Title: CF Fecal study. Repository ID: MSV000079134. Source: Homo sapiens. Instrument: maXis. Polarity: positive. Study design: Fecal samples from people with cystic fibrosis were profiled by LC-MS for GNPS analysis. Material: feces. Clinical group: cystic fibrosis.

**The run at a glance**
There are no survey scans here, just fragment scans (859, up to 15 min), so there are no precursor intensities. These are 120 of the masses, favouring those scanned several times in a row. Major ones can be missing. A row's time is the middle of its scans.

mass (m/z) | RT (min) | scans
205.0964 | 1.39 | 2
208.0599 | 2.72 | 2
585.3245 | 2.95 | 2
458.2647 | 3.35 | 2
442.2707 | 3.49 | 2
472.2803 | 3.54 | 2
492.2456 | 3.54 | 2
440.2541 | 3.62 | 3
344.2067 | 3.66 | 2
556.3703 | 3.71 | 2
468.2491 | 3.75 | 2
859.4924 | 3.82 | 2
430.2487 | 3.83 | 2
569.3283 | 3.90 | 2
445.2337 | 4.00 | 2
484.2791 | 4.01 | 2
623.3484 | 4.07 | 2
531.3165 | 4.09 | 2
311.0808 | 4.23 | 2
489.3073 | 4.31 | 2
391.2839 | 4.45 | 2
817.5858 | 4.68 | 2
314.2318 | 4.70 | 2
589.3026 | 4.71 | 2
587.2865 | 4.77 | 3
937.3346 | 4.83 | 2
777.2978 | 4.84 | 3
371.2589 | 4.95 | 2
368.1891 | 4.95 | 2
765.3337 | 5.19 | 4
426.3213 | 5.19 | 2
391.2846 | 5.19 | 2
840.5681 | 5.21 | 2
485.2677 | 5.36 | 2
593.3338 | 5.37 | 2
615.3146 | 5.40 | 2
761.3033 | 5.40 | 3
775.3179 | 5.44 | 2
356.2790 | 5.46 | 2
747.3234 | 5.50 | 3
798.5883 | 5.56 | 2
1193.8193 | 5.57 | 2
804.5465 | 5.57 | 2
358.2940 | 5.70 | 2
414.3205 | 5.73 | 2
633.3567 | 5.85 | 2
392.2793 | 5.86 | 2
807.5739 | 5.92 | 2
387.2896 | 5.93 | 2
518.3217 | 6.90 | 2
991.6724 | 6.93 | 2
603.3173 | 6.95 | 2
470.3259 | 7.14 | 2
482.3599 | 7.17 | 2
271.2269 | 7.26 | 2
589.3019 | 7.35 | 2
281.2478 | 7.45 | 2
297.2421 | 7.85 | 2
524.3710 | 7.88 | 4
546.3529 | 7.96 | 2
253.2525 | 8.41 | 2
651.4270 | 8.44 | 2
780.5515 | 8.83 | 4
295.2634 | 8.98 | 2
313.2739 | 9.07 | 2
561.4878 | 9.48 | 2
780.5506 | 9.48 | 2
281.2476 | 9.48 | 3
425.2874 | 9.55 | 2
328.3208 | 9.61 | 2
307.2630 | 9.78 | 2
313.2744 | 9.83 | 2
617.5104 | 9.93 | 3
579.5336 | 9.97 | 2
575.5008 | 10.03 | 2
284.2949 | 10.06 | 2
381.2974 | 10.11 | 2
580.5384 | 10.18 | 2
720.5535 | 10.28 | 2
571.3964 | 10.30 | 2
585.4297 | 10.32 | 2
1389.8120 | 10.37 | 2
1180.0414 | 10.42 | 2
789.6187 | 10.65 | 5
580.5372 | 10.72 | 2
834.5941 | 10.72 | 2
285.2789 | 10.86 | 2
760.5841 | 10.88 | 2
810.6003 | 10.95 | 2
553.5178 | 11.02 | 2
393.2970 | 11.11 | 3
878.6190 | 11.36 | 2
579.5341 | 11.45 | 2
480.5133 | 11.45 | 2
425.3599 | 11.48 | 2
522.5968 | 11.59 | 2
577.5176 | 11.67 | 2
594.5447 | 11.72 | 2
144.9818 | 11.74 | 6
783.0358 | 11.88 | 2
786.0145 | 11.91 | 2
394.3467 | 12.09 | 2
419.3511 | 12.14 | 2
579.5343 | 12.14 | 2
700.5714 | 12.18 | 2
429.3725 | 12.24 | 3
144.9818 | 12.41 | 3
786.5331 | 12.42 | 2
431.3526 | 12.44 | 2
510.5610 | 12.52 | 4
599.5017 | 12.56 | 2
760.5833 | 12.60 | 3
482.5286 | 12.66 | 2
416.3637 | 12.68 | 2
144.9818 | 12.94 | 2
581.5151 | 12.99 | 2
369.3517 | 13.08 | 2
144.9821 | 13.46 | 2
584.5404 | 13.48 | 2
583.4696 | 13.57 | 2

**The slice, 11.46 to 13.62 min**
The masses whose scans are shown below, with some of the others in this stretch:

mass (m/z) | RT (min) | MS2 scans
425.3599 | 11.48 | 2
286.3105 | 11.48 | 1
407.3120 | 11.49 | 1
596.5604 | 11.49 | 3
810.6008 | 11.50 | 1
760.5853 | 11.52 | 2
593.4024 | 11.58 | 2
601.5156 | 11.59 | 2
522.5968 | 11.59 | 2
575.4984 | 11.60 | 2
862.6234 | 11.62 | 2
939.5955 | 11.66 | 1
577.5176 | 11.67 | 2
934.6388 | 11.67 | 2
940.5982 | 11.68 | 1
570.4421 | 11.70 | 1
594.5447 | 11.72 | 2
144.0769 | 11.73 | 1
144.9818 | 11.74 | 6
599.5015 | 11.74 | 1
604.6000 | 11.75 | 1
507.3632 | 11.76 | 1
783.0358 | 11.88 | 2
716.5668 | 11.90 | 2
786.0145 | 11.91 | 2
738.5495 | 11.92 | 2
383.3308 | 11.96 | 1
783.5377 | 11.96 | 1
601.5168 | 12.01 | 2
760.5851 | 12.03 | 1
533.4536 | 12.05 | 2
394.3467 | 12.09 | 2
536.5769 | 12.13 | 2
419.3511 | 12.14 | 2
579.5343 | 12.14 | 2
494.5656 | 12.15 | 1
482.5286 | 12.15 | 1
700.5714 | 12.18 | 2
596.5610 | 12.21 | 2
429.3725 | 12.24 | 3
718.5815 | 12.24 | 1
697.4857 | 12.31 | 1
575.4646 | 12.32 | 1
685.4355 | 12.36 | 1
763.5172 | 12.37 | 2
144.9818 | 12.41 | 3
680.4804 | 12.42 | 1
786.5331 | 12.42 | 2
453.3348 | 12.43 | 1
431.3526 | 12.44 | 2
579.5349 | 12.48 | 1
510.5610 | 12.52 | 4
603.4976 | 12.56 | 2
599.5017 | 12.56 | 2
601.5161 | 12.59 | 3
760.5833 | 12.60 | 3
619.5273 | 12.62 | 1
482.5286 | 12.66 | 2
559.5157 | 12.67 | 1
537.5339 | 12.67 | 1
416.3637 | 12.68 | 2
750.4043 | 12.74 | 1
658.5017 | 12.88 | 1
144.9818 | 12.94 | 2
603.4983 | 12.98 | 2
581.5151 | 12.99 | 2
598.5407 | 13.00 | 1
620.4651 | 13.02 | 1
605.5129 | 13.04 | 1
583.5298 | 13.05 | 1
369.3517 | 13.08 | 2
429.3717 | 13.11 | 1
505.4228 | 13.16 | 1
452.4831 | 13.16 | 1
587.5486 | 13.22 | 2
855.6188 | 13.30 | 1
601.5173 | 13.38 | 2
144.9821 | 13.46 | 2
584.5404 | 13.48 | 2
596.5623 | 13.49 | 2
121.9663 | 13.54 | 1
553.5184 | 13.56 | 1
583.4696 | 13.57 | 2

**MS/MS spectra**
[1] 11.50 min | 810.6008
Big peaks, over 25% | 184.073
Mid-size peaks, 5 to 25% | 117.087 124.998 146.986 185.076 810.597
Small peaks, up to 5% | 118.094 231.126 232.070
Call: Ion C46H85NO8P+, likely [M+H]+ of C46H84NO8P; structure open. Class: Glycerophospholipids.
Fragment ions: 184.073 C5H15NO4P+; 810.597 C46H85NO8P+ (precursor)

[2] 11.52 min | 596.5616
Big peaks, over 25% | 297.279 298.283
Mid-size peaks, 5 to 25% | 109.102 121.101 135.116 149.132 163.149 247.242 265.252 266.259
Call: Ion C37H74NO4+, likely [M+NH4]+ of C37H70O4; structure open.
Fragment ions: 109.102 C8H13+; 121.101 C9H13+; 135.116 C10H15+; 149.132 C11H17+; 163.149 C12H19+; 247.242 C18H31+; 265.252 C18H33O+; 297.279 C19H37O2+

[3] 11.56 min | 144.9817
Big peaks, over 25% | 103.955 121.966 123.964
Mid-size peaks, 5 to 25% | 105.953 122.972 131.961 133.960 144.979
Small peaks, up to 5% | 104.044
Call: Reads as inorganic or metal-containing ion.

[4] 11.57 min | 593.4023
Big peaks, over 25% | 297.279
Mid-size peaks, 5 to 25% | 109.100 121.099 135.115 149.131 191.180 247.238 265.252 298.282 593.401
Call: Tentative composition C32H58NaO8+. The call may need more than this one scan.
Structure candidates for C32H58O8 [M+Na]+, most likely first: tris(2-ethylhexyl) 2-acetyloxypropane-1,2,3-tricarboxylate, CCCCC(CC)COC(=O)CC(CC(=O)OCC(CC)CCCC)(OC(C)=O)C(=O)OCC(CC)CCCC (31%); CC(=O)OC(CC(=O)OCCCCCC(C)C)(CC(=O)OCCCCCC(C)C)C(=O)OCCCCCC(C)C (3%); other (66%)
Fragment ions: 109.100 C8H13+; 191.180 C14H23+; 265.252 C18H33O+; 297.279 C19H37O2+; 593.401 C32H58NaO8+ (precursor)

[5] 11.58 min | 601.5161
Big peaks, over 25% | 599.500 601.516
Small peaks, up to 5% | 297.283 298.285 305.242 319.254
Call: Tentative composition C37H70NaO4+. This ion alone may not settle the call.

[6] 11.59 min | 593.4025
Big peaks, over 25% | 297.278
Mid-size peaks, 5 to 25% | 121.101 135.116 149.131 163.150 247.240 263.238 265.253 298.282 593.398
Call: By mass alone: 135.116 C10H15+, 121.101 C9H13+. No confident formula. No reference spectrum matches.

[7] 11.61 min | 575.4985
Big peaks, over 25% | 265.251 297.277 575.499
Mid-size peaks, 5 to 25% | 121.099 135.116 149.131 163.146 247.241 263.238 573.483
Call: Ion C35H68NaO4+, likely [M+Na]+ of C35H68O4; structure open. Class: Fatty Acyls.
Structure candidates for C35H68O4 [M+Na]+, most likely first: 3-hexadecanoyloxypropyl hexadecanoate, CCCCCCCCCCCCCCCC(=O)OCCCOC(=O)CCCCCCCCCCCCCCC (8%); 2-hexadecanoyloxypropyl hexadecanoate, CCCCCCCCCCCCCCCC(=O)OCC(C)OC(=O)CCCCCCCCCCCCCCC (5%); methyl 18-hexadecanoyloxyoctadecanoate, CCCCCCCCCCCCCCCC(=O)OCCCCCCCCCCCCCCCCCC(=O)OC (5%); other (82%)
Fragment ions: 135.116 C10H15+; 263.238 C18H31O+; 297.277 C19H37O2+; 575.499 C35H68NaO4+ (precursor)

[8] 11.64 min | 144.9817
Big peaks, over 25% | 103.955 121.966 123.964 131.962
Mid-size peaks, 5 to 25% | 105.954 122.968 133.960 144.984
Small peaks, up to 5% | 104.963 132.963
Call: Reads as inorganic or metal-containing ion.

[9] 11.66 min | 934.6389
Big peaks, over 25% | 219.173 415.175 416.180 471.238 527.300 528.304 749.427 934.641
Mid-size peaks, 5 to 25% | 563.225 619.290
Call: [M+NH4]+ of C56H84O10; a weak lead is CC(C)(C)c1cc(CCC(=O)OCC(CO)(COC(=O)CCc2cc(C(C)(C)C)c(O)c(C(C)(C)C)c2)COC(=O)CCc2cc(C(C)(C)C)c(O)c(C(C)(C)C)c2)cc(C(C)(C)C)c1O or something close to it. This ion alone may not settle the call.
Fragment ions: 219.173 C15H23O+; 415.175 C23H27O7+; 471.238 C27H35O7+; 527.300 C31H43O7+; 528.304 C31H44O7+•; 749.427 C44H61O10+; 934.641 C56H88NO10+ (precursor)

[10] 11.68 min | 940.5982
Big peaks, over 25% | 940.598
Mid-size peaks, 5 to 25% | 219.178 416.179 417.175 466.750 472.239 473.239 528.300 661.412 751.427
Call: Tentative composition C56H84NaO10+. What was isolated is the M+1 isotope of that ion.

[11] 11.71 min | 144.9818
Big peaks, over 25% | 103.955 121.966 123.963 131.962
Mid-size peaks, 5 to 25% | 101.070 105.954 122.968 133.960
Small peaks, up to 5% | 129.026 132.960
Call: Reads as inorganic or metal-containing ion.

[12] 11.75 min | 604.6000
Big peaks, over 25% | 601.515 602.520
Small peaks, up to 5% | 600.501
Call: Reads as inorganic or metal-containing ion.

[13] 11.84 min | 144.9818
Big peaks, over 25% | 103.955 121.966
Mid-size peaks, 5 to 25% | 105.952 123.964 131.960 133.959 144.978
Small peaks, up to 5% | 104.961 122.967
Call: Reads as inorganic or metal-containing ion.

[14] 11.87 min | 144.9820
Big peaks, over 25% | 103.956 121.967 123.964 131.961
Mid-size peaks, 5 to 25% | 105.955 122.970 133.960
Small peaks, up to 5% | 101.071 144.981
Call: Reads as inorganic or metal-containing ion.

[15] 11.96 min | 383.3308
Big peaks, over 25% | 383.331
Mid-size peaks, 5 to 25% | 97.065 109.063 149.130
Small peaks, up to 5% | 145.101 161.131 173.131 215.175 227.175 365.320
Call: Ion C27H43O+, likely [M+H]+ of C27H42O; structure open.

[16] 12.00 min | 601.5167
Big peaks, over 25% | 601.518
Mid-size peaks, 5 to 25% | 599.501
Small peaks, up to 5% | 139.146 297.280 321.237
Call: Tentative composition C37H70NaO4+. This ion alone may not settle the call.

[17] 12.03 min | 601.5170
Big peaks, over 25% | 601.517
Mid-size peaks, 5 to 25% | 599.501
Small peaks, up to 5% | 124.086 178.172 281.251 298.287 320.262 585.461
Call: Tentative composition C37H70NaO4+. This ion alone may not settle the call.

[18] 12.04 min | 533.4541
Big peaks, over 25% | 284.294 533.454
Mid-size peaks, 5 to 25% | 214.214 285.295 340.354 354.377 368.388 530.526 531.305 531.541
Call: Tentative composition C32H62NaO4+. This ion alone may not settle the call. Much of the strong signal is not assigned to this ion.

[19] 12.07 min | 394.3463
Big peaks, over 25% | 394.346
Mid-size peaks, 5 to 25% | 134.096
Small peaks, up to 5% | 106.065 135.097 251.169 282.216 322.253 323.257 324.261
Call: [M+H]+ of C28H43N, probably DODPA, CC(C)(C)CC(C)(C)c1ccc(Nc2ccc(C(C)(C)CC(C)(C)C)cc2)cc1. Class: Benzene and substituted derivatives.
Structure candidates for C28H43N [M+H]+, most likely first: DODPA, CC(C)(C)CC(C)(C)c1ccc(Nc2ccc(C(C)(C)CC(C)(C)C)cc2)cc1 (70%); CCCCCC(C)(C)c1ccc(Nc2ccc(C(C)(C)CCCCC)cc2)cc1 (12%); CCC(C)(C)C(C)(C)c1ccc(Nc2ccc(C(C)(C)C(C)(C)CC)cc2)cc1 (4%); other (14%)
Fragment ions: 134.096 C9H12N+; 322.253 C23H32N+ (C5H12 lost); 394.346 C28H44N+ (precursor)

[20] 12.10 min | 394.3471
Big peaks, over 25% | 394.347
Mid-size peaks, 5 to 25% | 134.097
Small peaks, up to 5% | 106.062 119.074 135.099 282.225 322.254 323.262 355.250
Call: [M+H]+ of C28H43N; best candidate, uncertain: DODPA, CC(C)(C)CC(C)(C)c1ccc(Nc2ccc(C(C)(C)CC(C)(C)C)cc2)cc1. Class: Benzene and substituted derivatives.
Structure candidates for C28H43N [M+H]+, most likely first: DODPA, CC(C)(C)CC(C)(C)c1ccc(Nc2ccc(C(C)(C)CC(C)(C)C)cc2)cc1 (70%); CCCCCC(C)(C)c1ccc(Nc2ccc(C(C)(C)CCCCC)cc2)cc1 (12%); CCC(C)(C)C(C)(C)c1ccc(Nc2ccc(C(C)(C)C(C)(C)CC)cc2)cc1 (4%); other (14%)
Fragment ions: 134.097 C9H12N+; 322.254 C23H32N+ (C5H12 lost); 323.262 C23H33N+•; 394.347 C28H44N+ (precursor)

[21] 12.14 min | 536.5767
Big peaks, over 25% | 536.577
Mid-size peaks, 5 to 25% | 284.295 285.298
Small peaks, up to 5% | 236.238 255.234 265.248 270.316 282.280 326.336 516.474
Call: Tentative composition C36H74NO+. This scan alone may not settle the call.
Structure candidates for C36H73NO [M+H]+, most likely first: N-octadecyloctadecanamide, CCCCCCCCCCCCCCCCCCNC(=O)CCCCCCCCCCCCCCCCC (33%); 16-methyl-N-(16-methylheptadecyl)heptadecanamide, CC(C)CCCCCCCCCCCCCCCNC(=O)CCCCCCCCCCCCCCC(C)C (16%); other (51%)
Fragment ions: 270.316 C18H40N+; 282.280 C18H36NO+; 284.295 C18H38NO+; 536.577 C36H74NO+ (precursor)

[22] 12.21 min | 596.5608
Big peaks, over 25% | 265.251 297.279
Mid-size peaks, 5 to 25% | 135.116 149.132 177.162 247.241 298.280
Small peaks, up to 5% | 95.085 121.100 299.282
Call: Ion C37H74NO4+, likely [M+NH4]+ of C37H70O4; structure open.
Fragment ions: 95.085 C7H11+; 121.100 C9H13+; 135.116 C10H15+; 149.132 C11H17+; 177.162 C13H21+; 247.241 C18H31+; 265.251 C18H33O+; 297.279 C19H37O2+

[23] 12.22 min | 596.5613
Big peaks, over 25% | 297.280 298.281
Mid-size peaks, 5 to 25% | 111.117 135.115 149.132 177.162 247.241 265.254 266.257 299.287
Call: Ion C37H74NO4+, likely [M+NH4]+ of C37H70O4; structure open.
Fragment ions: 111.117 C8H15+; 149.132 C11H17+; 247.241 C18H31+; 265.254 C18H33O+; 297.280 C19H37O2+

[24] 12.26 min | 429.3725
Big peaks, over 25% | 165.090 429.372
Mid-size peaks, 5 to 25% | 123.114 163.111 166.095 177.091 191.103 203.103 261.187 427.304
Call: Composition C29H49O2+; not identified further. This scan alone may not settle the call.

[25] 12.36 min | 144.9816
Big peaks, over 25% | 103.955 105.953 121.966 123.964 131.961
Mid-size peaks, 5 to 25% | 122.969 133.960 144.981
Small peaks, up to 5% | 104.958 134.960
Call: Reads as inorganic or metal-containing ion.

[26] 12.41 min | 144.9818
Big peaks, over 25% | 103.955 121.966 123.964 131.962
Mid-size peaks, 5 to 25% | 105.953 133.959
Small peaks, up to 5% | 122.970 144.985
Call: Reads as inorganic or metal-containing ion.

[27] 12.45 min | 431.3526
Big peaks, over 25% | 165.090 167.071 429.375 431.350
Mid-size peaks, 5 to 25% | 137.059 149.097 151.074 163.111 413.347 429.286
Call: Composition C28H47O3+; not identified further. This scan alone may not settle the call.

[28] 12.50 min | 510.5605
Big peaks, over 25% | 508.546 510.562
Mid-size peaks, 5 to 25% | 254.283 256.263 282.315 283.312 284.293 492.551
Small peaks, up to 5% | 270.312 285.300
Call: Composition C34H72NO+; not identified further.

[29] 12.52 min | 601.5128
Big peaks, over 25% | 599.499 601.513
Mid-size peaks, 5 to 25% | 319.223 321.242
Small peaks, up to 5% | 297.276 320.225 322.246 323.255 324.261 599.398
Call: Candidate ion formulas, none certain: C34H69N2O6+, score 0.18. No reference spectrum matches.

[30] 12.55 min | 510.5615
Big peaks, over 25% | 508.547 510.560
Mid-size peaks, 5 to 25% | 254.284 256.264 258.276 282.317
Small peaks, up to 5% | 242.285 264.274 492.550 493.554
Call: Tentative composition C34H72NO+. This scan alone may not settle the call.

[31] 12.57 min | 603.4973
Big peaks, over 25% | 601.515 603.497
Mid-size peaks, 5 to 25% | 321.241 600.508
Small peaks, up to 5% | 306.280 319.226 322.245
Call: Tentative composition C36H68NaO5+. This scan alone may not settle the call.

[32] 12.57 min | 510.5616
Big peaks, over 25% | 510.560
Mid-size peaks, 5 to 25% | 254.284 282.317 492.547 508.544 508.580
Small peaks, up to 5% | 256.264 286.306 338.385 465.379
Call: Tentative composition C34H72NO+.

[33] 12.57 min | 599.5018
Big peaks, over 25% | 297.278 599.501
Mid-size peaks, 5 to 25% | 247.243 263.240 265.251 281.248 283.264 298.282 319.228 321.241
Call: Ion C37H68NaO4+, likely [M+Na]+ of C37H68O4; structure open. This scan alone may not settle the call.
Structure candidates for C37H68O4 [M+Na]+, most likely first: CCCCCC=CCC=CCCCCCCCC(=O)OC(C)COC(=O)CCCCCCCCCCCCCCC (11%); [(Z)-octadec-9-enoyl]oxymethyl (Z)-octadec-9-enoate, CCCCCCCCC=CCCCCCCCC(=O)OCOC(=O)CCCCCCCC=CCCCCCCCC (3%); 3-hexadecanoyloxypropyl (9Z,12Z)-octadeca-9,12-dienoate, CCCCCC=CCC=CCCCCCCCC(=O)OCCCOC(=O)CCCCCCCCCCCCCCC (3%); other (83%)
Fragment ions: 281.248 C18H33O2+; 283.264 C18H35O2+; 297.278 C19H37O2+; 319.228 C20H31O3+; 599.501 C37H68NaO4+ (precursor)

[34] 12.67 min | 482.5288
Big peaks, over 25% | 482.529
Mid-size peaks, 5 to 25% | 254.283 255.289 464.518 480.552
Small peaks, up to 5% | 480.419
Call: Tentative composition C32H68NO+. This scan alone may not settle the call.

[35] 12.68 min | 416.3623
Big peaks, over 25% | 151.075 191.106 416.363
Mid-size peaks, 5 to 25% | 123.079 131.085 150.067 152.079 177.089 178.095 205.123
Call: By mass alone: 131.085 C10H11+. Candidate ion formulas, none certain: C26H46N3O+, score 0.11. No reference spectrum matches.

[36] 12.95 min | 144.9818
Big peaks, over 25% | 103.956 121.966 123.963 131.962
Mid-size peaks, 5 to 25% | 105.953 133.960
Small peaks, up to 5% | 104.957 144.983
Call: Reads as inorganic or metal-containing ion.

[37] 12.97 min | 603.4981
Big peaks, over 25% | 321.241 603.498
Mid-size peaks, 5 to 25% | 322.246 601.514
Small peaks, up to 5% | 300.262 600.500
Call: Tentative composition C36H68NaO5+.
Structure candidates for C36H68O5 [M+Na]+, most likely first: [(Z,12R)-12-hydroxyoctadec-9-enoyl] 12-hydroxyoctadecanoate, CCCCCCC(O)CC=CCCCCCCCC(=O)OC(=O)CCCCCCCCCCC(O)CCCCCC (12%); 12-[(Z,12R)-12-hydroxyoctadec-9-enoyl]oxyoctadecanoic acid, CCCCCCC(O)CC=CCCCCCCCC(=O)OC(CCCCCC)CCCCCCCCCCC(=O)O (6%); other (82%)

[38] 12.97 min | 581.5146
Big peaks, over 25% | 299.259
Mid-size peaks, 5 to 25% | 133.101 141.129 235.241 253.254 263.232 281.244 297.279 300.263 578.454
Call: Ion C36H69O5+, likely [M+H]+ of C36H68O5; structure open. This ion alone may not settle the call.
Fragment ions: 133.101 C10H13+; 235.241 C17H31+; 297.279 C19H37O2+; 299.259 C18H35O3+

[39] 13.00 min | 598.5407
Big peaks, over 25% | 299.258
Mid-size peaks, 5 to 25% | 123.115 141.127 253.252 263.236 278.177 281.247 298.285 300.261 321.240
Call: Appears at about the same time as scan 38, and the two masses fit one molecule, C36H68O5, as [M+H]+ there and [M+NH4]+ here. So this ion is probably C36H72NO5+.
Fragment ions: 141.127 C9H17O+; 253.252 C17H33O+; 263.236 C18H31O+; 281.247 C18H33O2+; 299.258 C18H35O3+; 321.240 C20H33O3+

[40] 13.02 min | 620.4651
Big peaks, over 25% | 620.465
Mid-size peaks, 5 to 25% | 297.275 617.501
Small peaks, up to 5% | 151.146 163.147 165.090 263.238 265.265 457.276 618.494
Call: Tentative composition C33H67NO7P+.

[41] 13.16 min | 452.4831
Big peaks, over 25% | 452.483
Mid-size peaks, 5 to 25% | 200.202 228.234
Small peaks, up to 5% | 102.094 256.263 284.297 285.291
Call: Composition C30H62NO+; not identified further. This scan alone may not settle the call.

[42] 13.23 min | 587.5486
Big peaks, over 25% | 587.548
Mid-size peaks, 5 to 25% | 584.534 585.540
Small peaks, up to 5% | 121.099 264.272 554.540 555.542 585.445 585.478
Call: Tentative composition C36H72N2NaO2+. This ion alone may not settle the call.

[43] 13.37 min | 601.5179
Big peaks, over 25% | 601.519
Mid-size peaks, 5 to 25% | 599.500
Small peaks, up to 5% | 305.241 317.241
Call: Tentative composition C37H70NaO4+. This scan alone may not settle the call.

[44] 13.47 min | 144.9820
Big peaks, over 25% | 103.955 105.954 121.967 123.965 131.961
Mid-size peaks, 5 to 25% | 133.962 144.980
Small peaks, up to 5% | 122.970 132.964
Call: Reads as inorganic or metal-containing ion.

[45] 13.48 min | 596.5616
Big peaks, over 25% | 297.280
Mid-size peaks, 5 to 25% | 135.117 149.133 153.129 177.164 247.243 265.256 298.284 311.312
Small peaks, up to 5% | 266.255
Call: Tentative composition C37H74NO4+.
Fragment ions: 135.117 C10H15+; 149.133 C11H17+; 177.164 C13H21+; 297.280 C19H37O2+

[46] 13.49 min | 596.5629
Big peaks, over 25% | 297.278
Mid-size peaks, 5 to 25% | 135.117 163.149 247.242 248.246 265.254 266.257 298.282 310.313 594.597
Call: Ion C37H74NO4+, likely [M+NH4]+ of C37H70O4; structure open.
Fragment ions: 135.117 C10H15+; 247.242 C18H31+; 297.278 C19H37O2+

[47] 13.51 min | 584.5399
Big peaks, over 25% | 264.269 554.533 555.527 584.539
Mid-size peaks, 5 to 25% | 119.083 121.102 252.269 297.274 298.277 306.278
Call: Likely the lipid Cer 39:4;O2 (C39H71NO3, [M+H-H2O]+).

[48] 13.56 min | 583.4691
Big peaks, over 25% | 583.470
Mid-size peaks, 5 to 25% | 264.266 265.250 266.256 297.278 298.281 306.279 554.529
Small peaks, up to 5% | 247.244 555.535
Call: Tentative composition C36H64NaO4+. This scan alone may not settle the call.

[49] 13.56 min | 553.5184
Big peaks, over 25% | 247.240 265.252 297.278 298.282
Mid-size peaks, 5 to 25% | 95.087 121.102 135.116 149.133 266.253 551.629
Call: Candidate ion formulas, none certain: C35H69O4+, score 0.82. The first would be C35H68O4 as [M+H]+. Under C35H69O4+: fragments: 297.278 C19H37O2+, 265.252 C18H33O+, 247.240 C18H31+, 149.133 C11H17+, 135.116 C10H15+, 121.102 C9H13+. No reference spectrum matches.

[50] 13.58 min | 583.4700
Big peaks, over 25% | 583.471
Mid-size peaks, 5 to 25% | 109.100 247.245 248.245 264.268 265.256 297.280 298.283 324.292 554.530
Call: Tentative composition C36H64NaO4+. This scan alone may not settle the call.

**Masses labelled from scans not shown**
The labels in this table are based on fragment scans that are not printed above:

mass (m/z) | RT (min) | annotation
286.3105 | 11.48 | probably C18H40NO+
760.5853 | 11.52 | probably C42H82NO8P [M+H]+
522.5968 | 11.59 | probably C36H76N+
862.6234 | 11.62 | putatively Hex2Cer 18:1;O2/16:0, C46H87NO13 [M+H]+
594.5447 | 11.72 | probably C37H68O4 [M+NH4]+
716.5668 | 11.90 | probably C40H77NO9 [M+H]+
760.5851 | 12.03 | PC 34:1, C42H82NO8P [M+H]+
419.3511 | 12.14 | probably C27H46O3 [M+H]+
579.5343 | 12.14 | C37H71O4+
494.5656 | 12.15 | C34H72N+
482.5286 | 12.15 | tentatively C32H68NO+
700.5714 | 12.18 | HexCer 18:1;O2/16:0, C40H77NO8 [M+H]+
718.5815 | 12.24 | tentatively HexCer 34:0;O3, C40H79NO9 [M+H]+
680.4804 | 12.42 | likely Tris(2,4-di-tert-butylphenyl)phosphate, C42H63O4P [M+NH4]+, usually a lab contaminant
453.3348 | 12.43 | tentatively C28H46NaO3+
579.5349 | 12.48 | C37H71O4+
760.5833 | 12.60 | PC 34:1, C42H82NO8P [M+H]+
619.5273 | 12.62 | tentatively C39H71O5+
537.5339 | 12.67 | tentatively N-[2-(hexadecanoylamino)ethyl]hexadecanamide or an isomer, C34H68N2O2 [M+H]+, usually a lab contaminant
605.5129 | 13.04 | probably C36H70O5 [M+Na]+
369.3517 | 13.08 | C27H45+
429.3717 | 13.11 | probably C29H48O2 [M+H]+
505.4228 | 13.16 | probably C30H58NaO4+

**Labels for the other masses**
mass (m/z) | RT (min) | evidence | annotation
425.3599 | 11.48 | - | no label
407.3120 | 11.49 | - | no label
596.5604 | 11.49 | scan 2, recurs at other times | probably C37H70O4 [M+NH4]+ (perhaps background, or a peak's tail)
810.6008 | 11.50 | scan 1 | probably C46H84NO8P [M+H]+
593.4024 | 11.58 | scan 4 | tentatively C32H58NaO8+
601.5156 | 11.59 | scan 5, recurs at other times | tentatively C37H70NaO4+ (perhaps background, or a peak's tail)
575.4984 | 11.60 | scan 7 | probably C35H68O4 [M+Na]+
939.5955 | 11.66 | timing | probably [M+Na]+ of the molecule that gives 934.6388 (C56H84O10), usually a lab contaminant
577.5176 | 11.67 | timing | probably [M+H]+ of the molecule that gives 594.5447 (C37H68O4)
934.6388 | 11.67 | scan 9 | tentatively CC(C)(C)c1cc(CCC(=O)OCC(CO)(COC(=O)CCc2cc(C(C)(C)C)c(O)c(C(C)(C)C)c2)COC(=O)CCc2cc(C(C)(C)C)c(O)c(C(C)(C)C)c2)cc(C(C)(C)C)c1O or an isomer, C56H84O10 [M+NH4]+, usually a lab contaminant
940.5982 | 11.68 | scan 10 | perhaps an isotope peak of C56H84NaO10+
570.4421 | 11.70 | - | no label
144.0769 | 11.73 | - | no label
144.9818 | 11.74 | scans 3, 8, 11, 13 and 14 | probably an inorganic or metal-containing ion
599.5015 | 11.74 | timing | probably [M+Na]+ of the molecule that gives 594.5447 (C37H68O4)
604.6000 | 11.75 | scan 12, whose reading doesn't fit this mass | no label
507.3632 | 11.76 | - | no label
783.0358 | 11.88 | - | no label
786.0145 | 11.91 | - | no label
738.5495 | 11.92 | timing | probably [M+Na]+ of the molecule that gives 716.5668 (C40H77NO9)
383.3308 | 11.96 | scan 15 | probably C27H42O [M+H]+
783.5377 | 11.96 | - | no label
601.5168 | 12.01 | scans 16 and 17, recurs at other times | tentatively C37H70NaO4+ (perhaps background, or a peak's tail)
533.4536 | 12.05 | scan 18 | tentatively C32H62NaO4+ (the spectrum may be mixed)
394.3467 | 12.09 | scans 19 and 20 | likely DODPA, C28H43N [M+H]+, usually a lab contaminant
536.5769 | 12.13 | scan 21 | tentatively C36H74NO+
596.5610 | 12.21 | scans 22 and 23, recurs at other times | probably C37H70O4 [M+NH4]+ (perhaps background, or a peak's tail)
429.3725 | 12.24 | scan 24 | probably C29H49O2+
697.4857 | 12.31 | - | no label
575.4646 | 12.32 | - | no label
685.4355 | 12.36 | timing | probably [M+Na]+ of the molecule that gives 680.4804 (likely Tris(2,4-di-tert-butylphenyl)phosphate), usually a lab contaminant
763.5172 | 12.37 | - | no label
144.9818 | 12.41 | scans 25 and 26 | probably an inorganic or metal-containing ion
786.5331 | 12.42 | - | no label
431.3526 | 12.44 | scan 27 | probably C28H47O3+
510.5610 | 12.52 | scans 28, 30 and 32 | probably C34H72NO+
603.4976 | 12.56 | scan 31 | tentatively C36H68NaO5+
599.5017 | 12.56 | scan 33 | probably C37H68O4 [M+Na]+
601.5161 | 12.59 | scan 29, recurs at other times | no label (perhaps background, or a peak's tail)
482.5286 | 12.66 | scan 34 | tentatively C32H68NO+
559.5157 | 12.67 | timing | probably [M+Na]+ of the molecule that gives 537.5339 (tentatively N-[2-(hexadecanoylamino)ethyl]hexadecanamide or an isomer), usually a lab contaminant
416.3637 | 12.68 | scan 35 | no label
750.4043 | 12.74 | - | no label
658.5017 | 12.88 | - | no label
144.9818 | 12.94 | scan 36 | probably an inorganic or metal-containing ion
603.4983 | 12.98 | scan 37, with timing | probably [M+Na]+ of the molecule that gives 581.5151 (C36H68O5)
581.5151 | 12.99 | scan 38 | probably C36H68O5 [M+H]+
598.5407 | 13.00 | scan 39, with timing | probably [M+NH4]+ of the molecule that gives 581.5151 (C36H68O5)
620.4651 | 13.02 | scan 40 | tentatively C33H67NO7P+
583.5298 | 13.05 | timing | probably [M+H]+ of the molecule that gives 605.5129 (C36H70O5)
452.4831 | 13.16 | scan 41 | probably C30H62NO+
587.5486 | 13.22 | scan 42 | tentatively C36H72N2NaO2+
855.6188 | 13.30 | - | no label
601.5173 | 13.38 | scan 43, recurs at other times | tentatively C37H70NaO4+ (perhaps background, or a peak's tail)
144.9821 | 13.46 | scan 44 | probably an inorganic or metal-containing ion
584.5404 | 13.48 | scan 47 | likely Cer 39:4;O2, C39H71NO3 [M+H-H2O]+
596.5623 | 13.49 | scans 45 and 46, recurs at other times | probably C37H70O4 [M+NH4]+ (perhaps background, or a peak's tail)
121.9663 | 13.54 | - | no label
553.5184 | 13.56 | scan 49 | no label
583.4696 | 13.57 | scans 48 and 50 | tentatively C36H64NaO4+

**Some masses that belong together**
- At 11.67 min, 2 masses probably come from one molecule, tentatively CC(C)(C)c1cc(CCC(=O)OCC(CO)(COC(=O)CCc2cc(C(C)(C)C)c(O)c(C(C)(C)C)c2)COC(=O)CCc2cc(C(C)(C)C)c(O)c(C(C)(C)C)c2)cc(C(C)(C)C)c1O or an isomer (C56H84O10), usually a lab contaminant: 934.6388 [M+NH4]+ and 939.5955 [M+Na]+.
- At 11.72 min, 3 masses probably come from one molecule, C37H68O4: 594.5447 [M+NH4]+, 577.5176 [M+H]+ and 599.5015 [M+Na]+.
- At 11.90 min, 2 masses probably come from one molecule, C40H77NO9: 716.5668 [M+H]+ and 738.5495 [M+Na]+.
- At 12.42 min, 2 masses probably come from one molecule, likely Tris(2,4-di-tert-butylphenyl)phosphate (C42H63O4P), usually a lab contaminant: 680.4804 [M+NH4]+ and 685.4355 [M+Na]+.
- At 12.67 min, 2 masses probably come from one molecule, tentatively N-[2-(hexadecanoylamino)ethyl]hexadecanamide or an isomer (C34H68N2O2), usually a lab contaminant: 537.5339 [M+H]+ and 559.5157 [M+Na]+.
- At 12.99 min, 3 masses probably come from one molecule, C36H68O5: 581.5151 [M+H]+, 603.4983 [M+Na]+ and 598.5407 [M+NH4]+.
- At 13.04 min, 2 masses probably come from one molecule, C36H70O5: 605.5129 [M+Na]+ and 583.5298 [M+H]+.